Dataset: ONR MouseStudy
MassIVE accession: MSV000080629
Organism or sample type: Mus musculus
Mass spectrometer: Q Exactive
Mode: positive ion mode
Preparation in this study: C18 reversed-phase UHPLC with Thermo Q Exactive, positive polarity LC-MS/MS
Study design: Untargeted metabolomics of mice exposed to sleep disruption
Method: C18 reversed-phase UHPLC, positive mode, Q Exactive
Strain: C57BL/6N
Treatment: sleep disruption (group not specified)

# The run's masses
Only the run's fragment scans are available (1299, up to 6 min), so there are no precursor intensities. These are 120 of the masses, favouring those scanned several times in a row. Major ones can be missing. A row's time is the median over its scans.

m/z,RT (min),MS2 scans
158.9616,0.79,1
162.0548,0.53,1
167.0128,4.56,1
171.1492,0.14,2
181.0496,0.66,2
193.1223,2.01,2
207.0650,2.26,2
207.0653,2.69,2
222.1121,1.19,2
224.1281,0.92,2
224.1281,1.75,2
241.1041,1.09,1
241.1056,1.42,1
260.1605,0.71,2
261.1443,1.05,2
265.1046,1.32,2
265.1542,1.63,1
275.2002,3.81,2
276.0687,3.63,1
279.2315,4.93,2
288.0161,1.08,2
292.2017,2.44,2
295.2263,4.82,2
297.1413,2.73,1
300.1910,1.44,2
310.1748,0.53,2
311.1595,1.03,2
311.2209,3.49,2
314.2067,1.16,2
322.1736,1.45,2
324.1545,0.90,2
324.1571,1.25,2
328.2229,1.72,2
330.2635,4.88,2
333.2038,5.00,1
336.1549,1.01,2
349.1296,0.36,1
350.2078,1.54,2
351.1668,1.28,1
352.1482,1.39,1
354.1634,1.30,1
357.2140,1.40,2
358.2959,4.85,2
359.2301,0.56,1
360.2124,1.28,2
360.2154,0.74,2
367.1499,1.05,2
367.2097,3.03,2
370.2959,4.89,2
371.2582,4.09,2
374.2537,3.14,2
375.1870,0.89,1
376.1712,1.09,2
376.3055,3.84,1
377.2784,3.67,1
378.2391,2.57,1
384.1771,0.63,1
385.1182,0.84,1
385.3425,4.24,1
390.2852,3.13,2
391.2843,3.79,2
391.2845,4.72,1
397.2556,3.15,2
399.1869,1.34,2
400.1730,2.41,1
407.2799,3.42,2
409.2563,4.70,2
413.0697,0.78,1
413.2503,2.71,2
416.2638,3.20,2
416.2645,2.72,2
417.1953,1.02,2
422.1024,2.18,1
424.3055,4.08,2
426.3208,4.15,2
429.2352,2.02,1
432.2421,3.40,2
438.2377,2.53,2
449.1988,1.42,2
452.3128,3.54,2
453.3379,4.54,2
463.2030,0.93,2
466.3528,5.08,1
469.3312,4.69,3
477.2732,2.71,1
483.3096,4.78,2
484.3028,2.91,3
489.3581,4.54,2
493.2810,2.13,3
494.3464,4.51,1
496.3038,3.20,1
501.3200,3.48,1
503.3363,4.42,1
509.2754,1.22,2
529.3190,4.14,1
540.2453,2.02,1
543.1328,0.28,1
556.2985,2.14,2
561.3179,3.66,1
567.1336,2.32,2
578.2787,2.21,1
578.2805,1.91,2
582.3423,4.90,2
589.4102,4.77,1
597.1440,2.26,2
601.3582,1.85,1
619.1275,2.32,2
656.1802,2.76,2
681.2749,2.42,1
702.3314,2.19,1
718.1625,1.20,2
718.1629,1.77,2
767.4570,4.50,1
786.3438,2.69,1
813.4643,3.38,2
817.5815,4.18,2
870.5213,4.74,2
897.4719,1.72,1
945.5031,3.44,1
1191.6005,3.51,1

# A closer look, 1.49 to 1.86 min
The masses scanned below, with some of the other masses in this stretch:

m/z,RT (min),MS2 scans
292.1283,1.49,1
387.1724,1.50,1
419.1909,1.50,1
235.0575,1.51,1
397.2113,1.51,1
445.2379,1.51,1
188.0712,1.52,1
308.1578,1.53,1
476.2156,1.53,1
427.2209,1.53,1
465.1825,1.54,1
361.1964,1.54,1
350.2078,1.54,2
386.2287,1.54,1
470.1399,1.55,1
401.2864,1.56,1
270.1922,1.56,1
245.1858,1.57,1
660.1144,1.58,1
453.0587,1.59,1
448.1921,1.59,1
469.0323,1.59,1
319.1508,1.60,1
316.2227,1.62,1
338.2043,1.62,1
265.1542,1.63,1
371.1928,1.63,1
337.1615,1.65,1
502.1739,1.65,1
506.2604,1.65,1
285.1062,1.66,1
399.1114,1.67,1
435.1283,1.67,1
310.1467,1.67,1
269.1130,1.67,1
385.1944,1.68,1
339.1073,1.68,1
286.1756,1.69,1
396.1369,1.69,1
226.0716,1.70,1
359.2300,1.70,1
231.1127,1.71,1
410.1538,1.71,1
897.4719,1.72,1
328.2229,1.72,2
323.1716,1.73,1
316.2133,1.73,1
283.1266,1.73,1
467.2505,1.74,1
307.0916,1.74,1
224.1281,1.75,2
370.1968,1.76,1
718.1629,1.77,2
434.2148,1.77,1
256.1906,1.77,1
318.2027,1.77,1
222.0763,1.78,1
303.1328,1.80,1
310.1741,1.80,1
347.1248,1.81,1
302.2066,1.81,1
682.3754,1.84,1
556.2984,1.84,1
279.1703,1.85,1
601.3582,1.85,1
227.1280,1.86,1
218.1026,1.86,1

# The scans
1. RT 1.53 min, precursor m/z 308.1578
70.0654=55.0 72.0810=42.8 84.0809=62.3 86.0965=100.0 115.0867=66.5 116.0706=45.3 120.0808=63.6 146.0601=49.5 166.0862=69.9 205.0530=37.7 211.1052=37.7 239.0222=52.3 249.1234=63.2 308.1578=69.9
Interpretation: Ion C13H23N3NaO4+, likely [M+Na]+ of C13H23N3O4; structure open. Likely class: Carboxylic acids and derivatives. This ion alone may not settle the call.
Peak formulas, by exact mass: 308.1578 = precursor | 249.1234 = C13H17N2O3+ | 211.1052 = C8H16N2NaO3+ (loss of C5H7NO) | 166.0862 = C9H12NO2+ | 146.0601 = C9H8NO+ | 120.0808 = C8H10N+ | 116.0706 = C5H10NO2+ | 115.0867 = C5H11N2O+ | 86.0965 = C5H12N+ | 84.0809 = C5H10N+ | 72.0810 = C4H10N+ | 70.0654 = C4H8N+

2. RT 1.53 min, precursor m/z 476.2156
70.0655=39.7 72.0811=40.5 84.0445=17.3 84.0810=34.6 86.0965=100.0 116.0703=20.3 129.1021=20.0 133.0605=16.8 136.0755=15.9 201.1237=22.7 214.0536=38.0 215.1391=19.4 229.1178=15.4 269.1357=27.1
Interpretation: Fragments with one fitting formula: 116.0703 C5H10NO2+, 86.0965 C5H12N+, 84.0810 C5H10N+, 84.0445 C4H6NO+, 72.0811 C4H10N+, 70.0655 C4H8N+. No confident formula. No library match.

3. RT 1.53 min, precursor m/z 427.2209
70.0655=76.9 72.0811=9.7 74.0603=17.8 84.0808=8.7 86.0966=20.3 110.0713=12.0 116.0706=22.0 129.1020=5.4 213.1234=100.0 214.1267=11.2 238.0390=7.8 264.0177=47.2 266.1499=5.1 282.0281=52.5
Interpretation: Ion C19H31N4O7+, likely [M+H]+ of C19H30N4O7; structure open. A better scan would help confirm this.
Peak formulas, by exact mass: 266.1499 = C13H20N3O3+ | 213.1234 = C10H17N2O3+ | 129.1020 = C6H13N2O+ | 116.0706 = C5H10NO2+ | 110.0713 = C5H8N3+ | 86.0966 = C5H12N+ | 84.0808 = C5H10N+ | 74.0603 = C3H8NO+ | 72.0811 = C4H10N+ | 70.0655 = C4H8N+
Candidates for C19H30N4O7 [M+H]+, with the chance of each: CC(=O)NC(C)C(=O)NC(C(=O)N1CCCC1C(=O)N1CCCC1C(=O)O)C(C)O (in silico), p=0.14 | none of these, p=0.86

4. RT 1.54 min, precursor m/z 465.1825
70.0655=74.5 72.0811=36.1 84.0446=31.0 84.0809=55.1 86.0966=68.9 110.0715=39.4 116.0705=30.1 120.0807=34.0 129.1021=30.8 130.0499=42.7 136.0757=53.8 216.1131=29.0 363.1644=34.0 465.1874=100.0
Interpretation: Formula candidates: C17H29N4O11+ 0.53. Top candidate: [M+H]+ of C17H28N4O11. Assuming C17H29N4O11+: assigned product ions: 216.1131 C12H14N3O+, 136.0757 C8H10NO+, 130.0499 C5H8NO3+, 129.1021 C6H13N2O+, 120.0807 C8H10N+, 116.0705 C5H10NO2+, 110.0715 C5H8N3+, 86.0966 C5H12N+, 84.0809 C5H10N+, 84.0446 C4H6NO+, 72.0811 C4H10N+, 70.0655 C4H8N+. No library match.

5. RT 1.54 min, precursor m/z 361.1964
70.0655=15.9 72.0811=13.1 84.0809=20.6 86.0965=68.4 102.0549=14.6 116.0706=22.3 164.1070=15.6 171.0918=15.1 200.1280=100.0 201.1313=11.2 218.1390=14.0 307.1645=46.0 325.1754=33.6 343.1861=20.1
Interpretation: Ion C16H29N2O7+, likely [M+H]+ of C16H28N2O7; structure open. Likely class: Carboxylic acids and derivatives.
Peak formulas, by exact mass: 343.1861 = C16H27N2O6+ (loss of H2O) | 325.1754 = C16H25N2O5+ (loss of 2 H2O) | 307.1645 = C16H23N2O4+ (loss of 3 H2O) | 218.1390 = C10H20NO4+ | 200.1280 = C10H18NO3+ | 171.0918 = C11H11N2+ | 164.1070 = C10H14NO+ | 116.0706 = C5H10NO2+ | 102.0549 = C4H8NO2+ | 86.0965 = C5H12N+ | 84.0809 = C5H10N+ | 72.0811 = C4H10N+ | 70.0655 = C4H8N+

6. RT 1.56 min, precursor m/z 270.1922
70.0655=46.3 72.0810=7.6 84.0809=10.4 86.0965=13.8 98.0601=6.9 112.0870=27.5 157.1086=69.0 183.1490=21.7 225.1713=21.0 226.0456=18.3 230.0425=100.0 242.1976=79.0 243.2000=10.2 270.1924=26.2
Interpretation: Ion formula probably C12H24N5O2+. Likely class: Carboxylic acids and derivatives. A better scan would help confirm this.
Peak formulas, by exact mass: 270.1924 = precursor | 242.1976 = C11H24N5O+ (loss of CO) | 225.1713 = C11H21N4O+ (loss of CH3NO) | 183.1490 = C10H19N2O+ (loss of C2H5N3O) | 157.1086 = C6H13N4O+ | 112.0870 = C5H10N3+ | 98.0601 = C5H8NO+ | 86.0965 = C5H12N+ | 84.0809 = C5H10N+ | 72.0810 = C4H10N+ | 70.0655 = C4H8N+

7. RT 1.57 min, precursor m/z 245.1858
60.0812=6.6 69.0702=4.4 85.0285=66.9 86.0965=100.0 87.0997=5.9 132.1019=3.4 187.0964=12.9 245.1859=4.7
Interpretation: Tentatively Leucylleucine, CC(C)CC(N)C(=O)NC(CC(C)C)C(=O)O or a related isomer (C12H24N2O3, [M+H]+). Likely class: Carboxylic acids and derivatives.
Peak formulas, by exact mass: 245.1859 = precursor | 86.0965 = C5H12N+ | 85.0285 = C4H5O2+ | 69.0702 = C5H9+ | 60.0812 = C3H10N+

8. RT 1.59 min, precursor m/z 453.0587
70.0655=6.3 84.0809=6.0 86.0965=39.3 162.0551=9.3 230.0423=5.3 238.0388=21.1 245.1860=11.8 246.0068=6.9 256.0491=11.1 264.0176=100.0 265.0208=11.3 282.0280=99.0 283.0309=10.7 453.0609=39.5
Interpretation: Fragments with one fitting formula: 86.0965 C5H12N+, 84.0809 C5H10N+, 70.0655 C4H8N+. Formula candidates: C18H17N2O10S+ 0.29. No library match.

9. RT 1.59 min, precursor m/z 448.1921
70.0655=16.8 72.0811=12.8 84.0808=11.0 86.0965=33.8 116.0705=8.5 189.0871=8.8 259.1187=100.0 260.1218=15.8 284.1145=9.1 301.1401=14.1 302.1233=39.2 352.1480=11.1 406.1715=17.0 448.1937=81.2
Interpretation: Ion formula probably C19H26N7O6+.
Peak formulas, by exact mass: 448.1937 = precursor | 406.1715 = C18H24N5O6+ (loss of CH2N2) | 352.1480 = C14H20N6O5+• | 302.1233 = C14H16N5O3+ | 189.0871 = C7H13N2O4+ | 116.0705 = C5H10NO2+ | 86.0965 = C5H12N+ | 84.0808 = C5H10N+ | 72.0811 = C4H10N+ | 70.0655 = C4H8N+

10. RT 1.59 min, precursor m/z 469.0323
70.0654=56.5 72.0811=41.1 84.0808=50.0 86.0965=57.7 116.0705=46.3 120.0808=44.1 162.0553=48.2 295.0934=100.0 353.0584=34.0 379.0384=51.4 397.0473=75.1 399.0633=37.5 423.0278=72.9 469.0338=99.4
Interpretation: Losses from the precursor: CH2O2 to 423.0278. Fragments with one fitting formula: 120.0808 C8H10N+, 116.0705 C5H10NO2+, 86.0965 C5H12N+, 84.0808 C5H10N+, 72.0811 C4H10N+, 70.0654 C4H8N+. Formula candidates: C16H18N2NaO9S2+ 0.14. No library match.

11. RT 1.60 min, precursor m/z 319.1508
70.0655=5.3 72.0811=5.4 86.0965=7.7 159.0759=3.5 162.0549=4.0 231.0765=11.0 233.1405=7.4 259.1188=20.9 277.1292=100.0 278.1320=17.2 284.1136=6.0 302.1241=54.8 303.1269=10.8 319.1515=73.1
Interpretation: Ion formula probably C14H19N6O3+. A better scan would help confirm this.
Peak formulas, by exact mass: 319.1515 = precursor | 302.1241 = C14H16N5O3+ (loss of NH3) | 284.1136 = C14H14N5O2+ (loss of H2O + NH3) | 277.1292 = C13H17N4O3+ (loss of CH2N2) | 259.1188 = C13H15N4O2+ (loss of CH4N2O) | 233.1405 = C12H17N4O+ (loss of C2H2N2O2) | 231.0765 = C12H11N2O3+ (loss of C2H8N4) | 86.0965 = C5H12N+ | 72.0811 = C4H10N+ | 70.0655 = C4H8N+

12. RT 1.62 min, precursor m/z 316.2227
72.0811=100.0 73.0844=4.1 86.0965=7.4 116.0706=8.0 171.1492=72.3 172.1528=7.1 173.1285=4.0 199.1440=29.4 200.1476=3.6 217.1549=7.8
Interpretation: Likely CC(C)C(N)C(=O)NC(C(=O)NC(C(=O)O)C(C)C)C(C)C or a close isomer (C15H29N3O4, [M+H]+). Likely class: Polypeptides.
Peak formulas, by exact mass: 217.1549 = C10H21N2O3+ (loss of C5H9NO) | 199.1440 = C10H19N2O2+ | 173.1285 = C8H17N2O2+ | 171.1492 = C9H19N2O+ | 116.0706 = C5H10NO2+ | 86.0965 = C5H12N+ | 72.0811 = C4H10N+

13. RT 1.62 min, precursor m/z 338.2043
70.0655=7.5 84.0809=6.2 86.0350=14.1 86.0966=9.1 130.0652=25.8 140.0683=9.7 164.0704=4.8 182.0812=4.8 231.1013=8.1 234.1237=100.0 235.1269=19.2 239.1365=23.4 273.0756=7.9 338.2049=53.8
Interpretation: Elutes with scan 12, and together they fit one molecule, C15H29N3O4, as [M+H]+ there and [M+Na]+ here. So this ion is probably C15H29N3NaO4+.

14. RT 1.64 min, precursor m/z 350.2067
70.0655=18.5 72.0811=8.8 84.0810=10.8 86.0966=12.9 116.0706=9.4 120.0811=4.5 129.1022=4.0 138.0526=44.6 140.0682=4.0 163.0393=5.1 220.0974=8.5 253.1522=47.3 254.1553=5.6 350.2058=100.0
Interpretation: Tentatively Leu-Val-Pro, CC(C)CC(N)C(=O)NC(C(=O)N1CCCC1C(=O)O)C(C)C or a related isomer (C16H29N3O4, [M+Na]+). Likely class: Carboxylic acids and derivatives. This ion alone may not settle the call.
Peak formulas, by exact mass: 350.2058 = precursor | 253.1522 = C11H22N2NaO3+ (loss of C5H7NO) | 163.0393 = C9H7O3+ | 140.0682 = C5H11NNaO2+ | 138.0526 = C5H9NNaO2+ | 129.1022 = C6H13N2O+ | 120.0811 = C8H10N+ | 116.0706 = C5H10NO2+ | 86.0966 = C5H12N+ | 84.0810 = C5H10N+ | 72.0811 = C4H10N+ | 70.0655 = C4H8N+

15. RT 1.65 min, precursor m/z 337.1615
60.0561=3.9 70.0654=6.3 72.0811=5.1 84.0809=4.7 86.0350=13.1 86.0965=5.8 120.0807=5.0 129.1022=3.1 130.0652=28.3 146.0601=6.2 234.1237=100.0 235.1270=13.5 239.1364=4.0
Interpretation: Ion formula probably C14H21N6O4+. This ion alone may not settle the call.
Peak formulas, by exact mass: 234.1237 = C12H16N3O2+ | 146.0601 = C9H8NO+ | 130.0652 = C9H8N+ | 120.0807 = C8H10N+ | 86.0965 = C5H12N+ | 84.0809 = C5H10N+ | 72.0811 = C4H10N+ | 70.0654 = C4H8N+

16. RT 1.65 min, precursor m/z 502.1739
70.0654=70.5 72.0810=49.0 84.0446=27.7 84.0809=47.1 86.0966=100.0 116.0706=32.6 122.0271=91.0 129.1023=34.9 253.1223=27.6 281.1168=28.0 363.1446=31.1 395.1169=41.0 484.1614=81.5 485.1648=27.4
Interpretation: Formula candidates: C24H21FN9O3+ 0.75; C29H23F3N3O2+ 0.19. Top candidate: [M+H]+ of C24H20FN9O3. Assuming C24H21FN9O3+: fragments: 484.1614 C24H19FN9O2+, 395.1169 C21H12FN8+, 363.1446 C20H19N4O3+, 129.1023 C6H13N2O+, 116.0706 C5H10NO2+, 86.0966 C5H12N+, 84.0809 C5H10N+, 84.0446 C4H6NO+, 72.0810 C4H10N+, 70.0654 C4H8N+. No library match.

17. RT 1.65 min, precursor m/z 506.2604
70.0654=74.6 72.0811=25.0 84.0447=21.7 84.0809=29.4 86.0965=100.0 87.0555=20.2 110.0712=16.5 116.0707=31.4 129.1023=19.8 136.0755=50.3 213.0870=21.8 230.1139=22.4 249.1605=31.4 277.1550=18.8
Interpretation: Ion C24H36N5O7+, likely [M+H]+ of C24H35N5O7; structure open. A better scan would help confirm this.
Peak formulas, by exact mass: 277.1550 = C15H21N2O3+ | 249.1605 = C14H21N2O2+ | 230.1139 = C9H16N3O4+ | 213.0870 = C9H13N2O4+ | 136.0755 = C8H10NO+ | 129.1023 = C6H13N2O+ | 116.0707 = C5H10NO2+ | 110.0712 = C5H8N3+ | 87.0555 = C3H7N2O+ | 86.0965 = C5H12N+ | 84.0809 = C5H10N+ | 84.0447 = C4H6NO+ | 72.0811 = C4H10N+ | 70.0654 = C4H8N+
Candidates for C24H35N5O7 [M+H]+, with the chance of each: CC(C)C(NC(=O)C(CCC(N)=O)NC(=O)C(Cc1ccc(O)cc1)NC(=O)C1CCCN1)C(=O)O (in silico), p=0.18 | none of these, p=0.82

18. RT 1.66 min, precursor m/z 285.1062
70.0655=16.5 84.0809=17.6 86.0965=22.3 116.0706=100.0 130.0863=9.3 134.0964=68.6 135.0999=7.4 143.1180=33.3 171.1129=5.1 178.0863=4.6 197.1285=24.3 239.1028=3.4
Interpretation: Fragments with one fitting formula: 143.1180 C7H15N2O+, 134.0964 C9H12N+, 130.0863 C6H12NO2+, 116.0706 C5H10NO2+, 86.0965 C5H12N+, 84.0809 C5H10N+, 70.0655 C4H8N+. No confident formula. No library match.

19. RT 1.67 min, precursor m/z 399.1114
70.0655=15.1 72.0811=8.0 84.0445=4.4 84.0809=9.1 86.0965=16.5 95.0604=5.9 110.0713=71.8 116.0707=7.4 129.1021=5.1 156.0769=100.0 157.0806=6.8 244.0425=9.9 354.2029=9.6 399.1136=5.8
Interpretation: Fragments with one fitting formula: 116.0707 C5H10NO2+, 95.0604 C5H7N2+, 86.0965 C5H12N+, 84.0809 C5H10N+, 72.0811 C4H10N+, 70.0655 C4H8N+. Formula candidates: C19H19N4O4S+ 0.27. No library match.

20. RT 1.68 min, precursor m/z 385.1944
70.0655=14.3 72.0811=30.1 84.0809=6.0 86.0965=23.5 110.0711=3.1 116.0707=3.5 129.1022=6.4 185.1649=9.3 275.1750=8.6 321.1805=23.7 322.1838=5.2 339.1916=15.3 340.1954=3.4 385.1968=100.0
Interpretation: Fragments with one fitting formula: 116.0707 C5H10NO2+, 110.0711 C5H8N3+, 86.0965 C5H12N+, 84.0809 C5H10N+, 72.0811 C4H10N+, 70.0655 C4H8N+. Formula candidates: C18H29N2O7+ 0.29. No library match.

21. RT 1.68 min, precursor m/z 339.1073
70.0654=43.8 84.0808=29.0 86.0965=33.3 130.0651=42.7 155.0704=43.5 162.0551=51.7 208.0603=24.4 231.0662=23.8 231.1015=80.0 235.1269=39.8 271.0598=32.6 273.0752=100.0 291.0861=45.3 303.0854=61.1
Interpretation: Losses from the precursor: 2 H2O to 303.0854. Fragments with one fitting formula: 155.0704 C8H11O3+, 130.0651 C9H8N+, 86.0965 C5H12N+, 84.0808 C5H10N+, 70.0654 C4H8N+. No confident formula. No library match.

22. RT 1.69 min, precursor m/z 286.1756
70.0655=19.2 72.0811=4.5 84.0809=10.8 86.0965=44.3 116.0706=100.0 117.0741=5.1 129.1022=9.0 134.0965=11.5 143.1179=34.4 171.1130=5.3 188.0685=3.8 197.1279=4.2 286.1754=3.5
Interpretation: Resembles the [M+H]+ spectrum of Leucylproline (CC(C)CC(N)C(=O)N1CCCC1C(=O)O, m/z 229.1547); the precursor differs by +C2H3NO. That gives C13H23N3O4 ([M+H]+). Treat the relationship as a lead only.
Peak formulas, by exact mass: 286.1754 = precursor | 143.1179 = C7H15N2O+ | 129.1022 = C6H13N2O+ | 116.0706 = C5H10NO2+ | 86.0965 = C5H12N+ | 84.0809 = C5H10N+ | 72.0811 = C4H10N+ | 70.0655 = C4H8N+

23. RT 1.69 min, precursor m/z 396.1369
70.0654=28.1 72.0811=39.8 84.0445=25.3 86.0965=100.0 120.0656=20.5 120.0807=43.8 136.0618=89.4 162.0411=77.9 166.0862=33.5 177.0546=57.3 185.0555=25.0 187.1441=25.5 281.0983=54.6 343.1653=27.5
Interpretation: Fragments with one fitting formula: 120.0807 C8H10N+, 120.0656 C4H10NO3+, 86.0965 C5H12N+, 84.0445 C4H6NO+, 72.0811 C4H10N+, 70.0654 C4H8N+. No confident formula. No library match.

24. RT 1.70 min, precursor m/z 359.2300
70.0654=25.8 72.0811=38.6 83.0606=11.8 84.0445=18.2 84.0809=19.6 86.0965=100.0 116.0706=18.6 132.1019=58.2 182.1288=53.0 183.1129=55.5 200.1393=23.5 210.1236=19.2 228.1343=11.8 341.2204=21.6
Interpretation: Tentatively Gln-Val-Leu, CC(C)CC(NC(=O)C(NC(=O)C(N)CCC(N)=O)C(C)C)C(=O)O or a related isomer (C16H30N4O5, [M+H]+).
Peak formulas, by exact mass: 228.1343 = C10H18N3O3+ | 210.1236 = C10H16N3O2+ | 200.1393 = C9H18N3O2+ | 183.1129 = C9H15N2O2+ | 182.1288 = C9H16N3O+ | 132.1019 = C6H14NO2+ | 116.0706 = C5H10NO2+ | 86.0965 = C5H12N+ | 84.0809 = C5H10N+ | 84.0445 = C4H6NO+ | 83.0606 = C4H7N2+ | 72.0811 = C4H10N+ | 70.0654 = C4H8N+
Candidates for C16H30N4O5 [M+H]+, with the chance of each: Gln-Val-Leu, CC(C)CC(NC(=O)C(NC(=O)C(N)CCC(N)=O)C(C)C)C(=O)O, p=0.33 | Gln-Val-Ile, CCC(C)C(NC(=O)C(NC(=O)C(N)CCC(N)=O)C(C)C)C(=O)O, p=0.12 | none of these, p=0.55

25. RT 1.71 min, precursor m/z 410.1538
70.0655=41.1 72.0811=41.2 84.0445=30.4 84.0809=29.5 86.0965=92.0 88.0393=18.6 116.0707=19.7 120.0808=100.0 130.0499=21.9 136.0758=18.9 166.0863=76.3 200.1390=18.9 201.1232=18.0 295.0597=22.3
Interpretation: Tentatively Glu-Asp-Phe, NC(CCC(=O)O)C(=O)NC(CC(=O)O)C(=O)NC(Cc1ccccc1)C(=O)O or a related isomer (C18H23N3O8, [M+H]+).
Peak formulas, by exact mass: 295.0597 = C17H11O5+ | 201.1232 = C9H17N2O3+ | 200.1390 = C9H18N3O2+ | 166.0863 = C9H12NO2+ | 136.0758 = C8H10NO+ | 130.0499 = C5H8NO3+ | 120.0808 = C8H10N+ | 116.0707 = C5H10NO2+ | 88.0393 = C3H6NO2+ | 86.0965 = C5H12N+ | 84.0809 = C5H10N+ | 84.0445 = C4H6NO+ | 72.0811 = C4H10N+ | 70.0655 = C4H8N+

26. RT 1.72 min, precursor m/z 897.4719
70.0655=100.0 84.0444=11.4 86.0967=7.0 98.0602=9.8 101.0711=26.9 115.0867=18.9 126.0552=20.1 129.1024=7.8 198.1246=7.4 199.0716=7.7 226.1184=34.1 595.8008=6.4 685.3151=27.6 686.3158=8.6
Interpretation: Fragments with one fitting formula: 129.1024 C6H13N2O+, 126.0552 C6H8NO2+, 115.0867 C5H11N2O+, 101.0711 C4H9N2O+, 98.0602 C5H8NO+, 86.0967 C5H12N+, 84.0444 C4H6NO+, 70.0655 C4H8N+. No confident formula. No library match.

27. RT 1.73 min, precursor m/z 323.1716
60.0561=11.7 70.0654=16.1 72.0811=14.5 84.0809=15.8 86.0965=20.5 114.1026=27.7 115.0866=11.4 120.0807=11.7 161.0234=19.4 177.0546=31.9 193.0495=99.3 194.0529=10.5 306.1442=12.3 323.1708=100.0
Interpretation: Ion formula probably C15H23N4O4+. A better scan would help confirm this.
Peak formulas, by exact mass: 323.1708 = precursor | 306.1442 = C15H20N3O4+ (loss of NH3) | 193.0495 = C10H9O4+ | 177.0546 = C10H9O3+ | 161.0234 = C9H5O3+ | 120.0807 = C8H10N+ | 115.0866 = C5H11N2O+ | 114.1026 = C5H12N3+ | 86.0965 = C5H12N+ | 84.0809 = C5H10N+ | 72.0811 = C4H10N+ | 70.0654 = C4H8N+

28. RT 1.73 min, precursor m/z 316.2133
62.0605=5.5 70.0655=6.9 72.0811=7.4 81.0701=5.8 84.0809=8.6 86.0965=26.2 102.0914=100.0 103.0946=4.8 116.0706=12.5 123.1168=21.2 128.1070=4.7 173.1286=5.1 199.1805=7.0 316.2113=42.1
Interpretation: Ion formula probably C16H30NO5+. A better scan would help confirm this.
Peak formulas, by exact mass: 316.2113 = precursor | 128.1070 = C7H14NO+ | 123.1168 = C9H15+ | 116.0706 = C5H10NO2+ | 102.0914 = C5H12NO+ | 86.0965 = C5H12N+ | 84.0809 = C5H10N+ | 81.0701 = C6H9+ | 72.0811 = C4H10N+ | 70.0655 = C4H8N+ | 62.0605 = C2H8NO+

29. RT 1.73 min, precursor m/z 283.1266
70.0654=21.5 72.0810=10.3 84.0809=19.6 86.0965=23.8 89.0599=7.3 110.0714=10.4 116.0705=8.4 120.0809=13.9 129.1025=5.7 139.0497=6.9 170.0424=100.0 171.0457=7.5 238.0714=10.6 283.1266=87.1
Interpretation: Ion C11H20N2NaO5+, likely [M+Na]+ of C11H20N2O5; structure open. Likely class: Carboxylic acids and derivatives.
Peak formulas, by exact mass: 283.1266 = precursor | 170.0424 = C5H9NNaO4+ | 139.0497 = C6H7N2O2+ | 129.1025 = C6H13N2O+ | 120.0809 = C8H10N+ | 116.0705 = C5H10NO2+ | 89.0599 = C4H9O2+ | 86.0965 = C5H12N+ | 84.0809 = C5H10N+ | 72.0810 = C4H10N+ | 70.0654 = C4H8N+
Candidates for C11H20N2O5 [M+Na]+, with the chance of each: Isoleucylglutamate, CCC(C)C(N)C(=O)NC(CCC(=O)O)C(=O)O, p=0.09 | Leu-Glu, CC(C)CC(N)C(=O)NC(CCC(=O)O)C(=O)O, p=0.05 | none of these, p=0.86

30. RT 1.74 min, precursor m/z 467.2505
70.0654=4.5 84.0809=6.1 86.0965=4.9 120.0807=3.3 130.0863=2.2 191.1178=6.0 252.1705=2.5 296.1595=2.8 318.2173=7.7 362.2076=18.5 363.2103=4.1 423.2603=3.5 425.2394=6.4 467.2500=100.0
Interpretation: Ion C22H35N4O7+, likely [M+H]+ of C22H34N4O7; structure open. Likely class: Carboxylic acids and derivatives.
Peak formulas, by exact mass: 467.2500 = precursor | 425.2394 = C20H33N4O6+ (loss of C2H2O) | 423.2603 = C21H35N4O5+ (loss of CO2) | 362.2076 = C19H28N3O4+ | 318.2173 = C18H28N3O2+ | 296.1595 = C14H22N3O4+ | 252.1705 = C13H22N3O2+ | 191.1178 = C11H15N2O+ | 130.0863 = C6H12NO2+ | 120.0807 = C8H10N+ | 86.0965 = C5H12N+ | 84.0809 = C5H10N+ | 70.0654 = C4H8N+
Candidates for C22H34N4O7 [M+H]+, with the chance of each: CC(=O)NC(CCCCN=c1ccn(CCCCC(NC(C)=O)C(=O)O)c(C)c1O)C(=O)O, p=0.13 | none of these, p=0.87

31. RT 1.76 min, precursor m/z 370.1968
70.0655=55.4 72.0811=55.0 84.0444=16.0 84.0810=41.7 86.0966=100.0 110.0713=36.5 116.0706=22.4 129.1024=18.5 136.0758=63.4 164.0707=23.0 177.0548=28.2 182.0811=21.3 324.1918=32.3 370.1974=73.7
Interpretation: Ion C17H28N3O6+, likely [M+H]+ of C17H27N3O6; structure open. Likely class: Carboxylic acids and derivatives. A better scan would help confirm this.
Peak formulas, by exact mass: 370.1974 = precursor | 324.1918 = C16H26N3O4+ (loss of CH2O2) | 182.0811 = C9H12NO3+ | 177.0548 = C10H9O3+ | 164.0707 = C9H10NO2+ | 136.0758 = C8H10NO+ | 129.1024 = C6H13N2O+ | 116.0706 = C5H10NO2+ | 110.0713 = C5H8N3+ | 86.0966 = C5H12N+ | 84.0810 = C5H10N+ | 84.0444 = C4H6NO+ | 72.0811 = C4H10N+ | 70.0655 = C4H8N+
Candidates for C17H27N3O6 [M+H]+, with the chance of each: O=C(O)CCCCCCCCC(O)C(=O)NC(Cc1cnc[nH]1)C(=O)O (in silico), p=0.07 | O=C(O)CCCCCCCC(O)CC(=O)NC(Cc1cnc[nH]1)C(=O)O (in silico), p=0.04 | none of these, p=0.89

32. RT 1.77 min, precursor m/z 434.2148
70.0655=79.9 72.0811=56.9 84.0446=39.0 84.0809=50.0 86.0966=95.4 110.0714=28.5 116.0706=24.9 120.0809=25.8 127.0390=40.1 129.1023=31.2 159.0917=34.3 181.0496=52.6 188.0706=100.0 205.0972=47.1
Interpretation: Fragments with one fitting formula: 159.0917 C10H11N2+, 129.1023 C6H13N2O+, 120.0809 C8H10N+, 116.0706 C5H10NO2+, 86.0966 C5H12N+, 84.0809 C5H10N+, 84.0446 C4H6NO+, 72.0811 C4H10N+, 70.0655 C4H8N+. No confident formula. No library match.

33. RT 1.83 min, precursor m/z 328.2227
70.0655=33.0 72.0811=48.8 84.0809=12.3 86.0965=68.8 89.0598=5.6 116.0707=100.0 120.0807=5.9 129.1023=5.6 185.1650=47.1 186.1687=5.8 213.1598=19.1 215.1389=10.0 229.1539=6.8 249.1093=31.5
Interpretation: Ion C16H30N3O4+, likely [M+H]+ of C16H29N3O4; structure open. Likely class: Carboxylic acids and derivatives.
Peak formulas, by exact mass: 229.1539 = C11H21N2O3+ (loss of C5H9NO) | 215.1389 = C10H19N2O3+ | 213.1598 = C11H21N2O2+ | 185.1650 = C10H21N2O+ | 129.1023 = C6H13N2O+ | 120.0807 = C8H10N+ | 116.0707 = C5H10NO2+ | 86.0965 = C5H12N+ | 84.0809 = C5H10N+ | 72.0811 = C4H10N+ | 70.0655 = C4H8N+
Candidates for C16H29N3O4 [M+H]+, with the chance of each: Ile-Val-Pro, CCC(C)C(N)C(=O)NC(C(=O)N1CCCC1C(=O)O)C(C)C, p=0.10 | Val-Ile-Pro, CCC(C)C(NC(=O)C(N)C(C)C)C(=O)N1CCCC1C(=O)O, p=0.08 | Leu-Val-Pro, CC(C)CC(N)C(=O)NC(C(=O)N1CCCC1C(=O)O)C(C)C, p=0.06 | Val-Leu-Pro, CC(C)CC(NC(=O)C(N)C(C)C)C(=O)N1CCCC1C(=O)O, p=0.04 | none of these, p=0.72

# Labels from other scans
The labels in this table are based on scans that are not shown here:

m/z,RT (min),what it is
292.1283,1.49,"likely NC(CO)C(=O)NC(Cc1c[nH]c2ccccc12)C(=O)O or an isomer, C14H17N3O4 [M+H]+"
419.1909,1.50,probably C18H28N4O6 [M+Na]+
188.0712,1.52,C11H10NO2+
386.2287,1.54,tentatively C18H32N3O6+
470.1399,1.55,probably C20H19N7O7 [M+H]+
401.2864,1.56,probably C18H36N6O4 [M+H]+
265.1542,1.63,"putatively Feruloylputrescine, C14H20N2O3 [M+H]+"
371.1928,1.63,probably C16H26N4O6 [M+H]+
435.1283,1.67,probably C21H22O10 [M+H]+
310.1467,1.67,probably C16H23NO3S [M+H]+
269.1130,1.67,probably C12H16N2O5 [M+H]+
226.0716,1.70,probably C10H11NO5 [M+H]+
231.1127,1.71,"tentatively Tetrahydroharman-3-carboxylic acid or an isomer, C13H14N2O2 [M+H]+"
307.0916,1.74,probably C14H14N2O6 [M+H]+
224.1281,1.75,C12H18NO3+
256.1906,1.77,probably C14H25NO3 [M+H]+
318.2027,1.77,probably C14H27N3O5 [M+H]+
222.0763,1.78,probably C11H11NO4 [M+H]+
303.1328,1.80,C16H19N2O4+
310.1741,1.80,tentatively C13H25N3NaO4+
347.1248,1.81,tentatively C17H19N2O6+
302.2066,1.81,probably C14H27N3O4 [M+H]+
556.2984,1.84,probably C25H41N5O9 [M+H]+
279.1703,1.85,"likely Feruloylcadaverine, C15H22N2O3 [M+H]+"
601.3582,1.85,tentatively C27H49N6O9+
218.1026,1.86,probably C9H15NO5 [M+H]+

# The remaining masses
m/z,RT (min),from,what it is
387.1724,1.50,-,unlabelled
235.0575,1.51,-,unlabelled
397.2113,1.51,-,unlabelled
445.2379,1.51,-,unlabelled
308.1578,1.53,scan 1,probably C13H23N3O4 [M+Na]+
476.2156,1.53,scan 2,unlabelled
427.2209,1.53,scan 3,probably C19H30N4O7 [M+H]+
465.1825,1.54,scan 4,unlabelled
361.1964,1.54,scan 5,probably C16H28N2O7 [M+H]+
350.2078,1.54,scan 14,"tentatively Leu-Val-Pro or an isomer, C16H29N3O4 [M+Na]+"
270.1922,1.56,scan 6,tentatively C12H24N5O2+
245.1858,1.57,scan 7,"tentatively Leucylleucine or an isomer, C12H24N2O3 [M+H]+"
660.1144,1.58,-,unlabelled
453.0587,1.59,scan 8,unlabelled
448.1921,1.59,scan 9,tentatively C19H26N7O6+
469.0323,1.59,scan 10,unlabelled
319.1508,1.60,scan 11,tentatively C14H19N6O3+
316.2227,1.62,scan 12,"likely CC(C)C(N)C(=O)NC(C(=O)NC(C(=O)O)C(C)C)C(C)C or an isomer, C15H29N3O4 [M+H]+"
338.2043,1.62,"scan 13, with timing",probably [M+Na]+ of the molecule that gives 316.2227 (likely CC(C)C(N)C(=O)NC(C(=O)NC(C(=O)O)C(C)C)C(C)C or an isomer)
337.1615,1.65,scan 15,tentatively C14H21N6O4+
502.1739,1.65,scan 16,unlabelled
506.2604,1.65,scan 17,probably C24H35N5O7 [M+H]+
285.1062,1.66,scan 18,unlabelled
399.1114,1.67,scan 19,unlabelled
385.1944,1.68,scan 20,unlabelled
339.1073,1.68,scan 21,unlabelled
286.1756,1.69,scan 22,probably C13H23N3O4 [M+H]+
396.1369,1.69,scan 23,unlabelled
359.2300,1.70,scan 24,"tentatively Gln-Val-Leu or an isomer, C16H30N4O5 [M+H]+"
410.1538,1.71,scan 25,"tentatively Glu-Asp-Phe or an isomer, C18H23N3O8 [M+H]+"
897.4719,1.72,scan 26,unlabelled
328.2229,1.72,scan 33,probably C16H29N3O4 [M+H]+
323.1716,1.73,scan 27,tentatively C15H23N4O4+
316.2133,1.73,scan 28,tentatively C16H30NO5+
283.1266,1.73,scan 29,probably C11H20N2O5 [M+Na]+
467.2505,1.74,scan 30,probably C22H34N4O7 [M+H]+
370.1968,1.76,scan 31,probably C17H27N3O6 [M+H]+
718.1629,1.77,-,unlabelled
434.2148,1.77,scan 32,unlabelled
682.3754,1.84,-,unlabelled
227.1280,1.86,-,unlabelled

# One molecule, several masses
- At 1.62 min, 2 masses probably come from one molecule, likely CC(C)C(N)C(=O)NC(C(=O)NC(C(=O)O)C(C)C)C(C)C or an isomer (C15H29N3O4): 316.2227 [M+H]+ and 338.2043 [M+Na]+.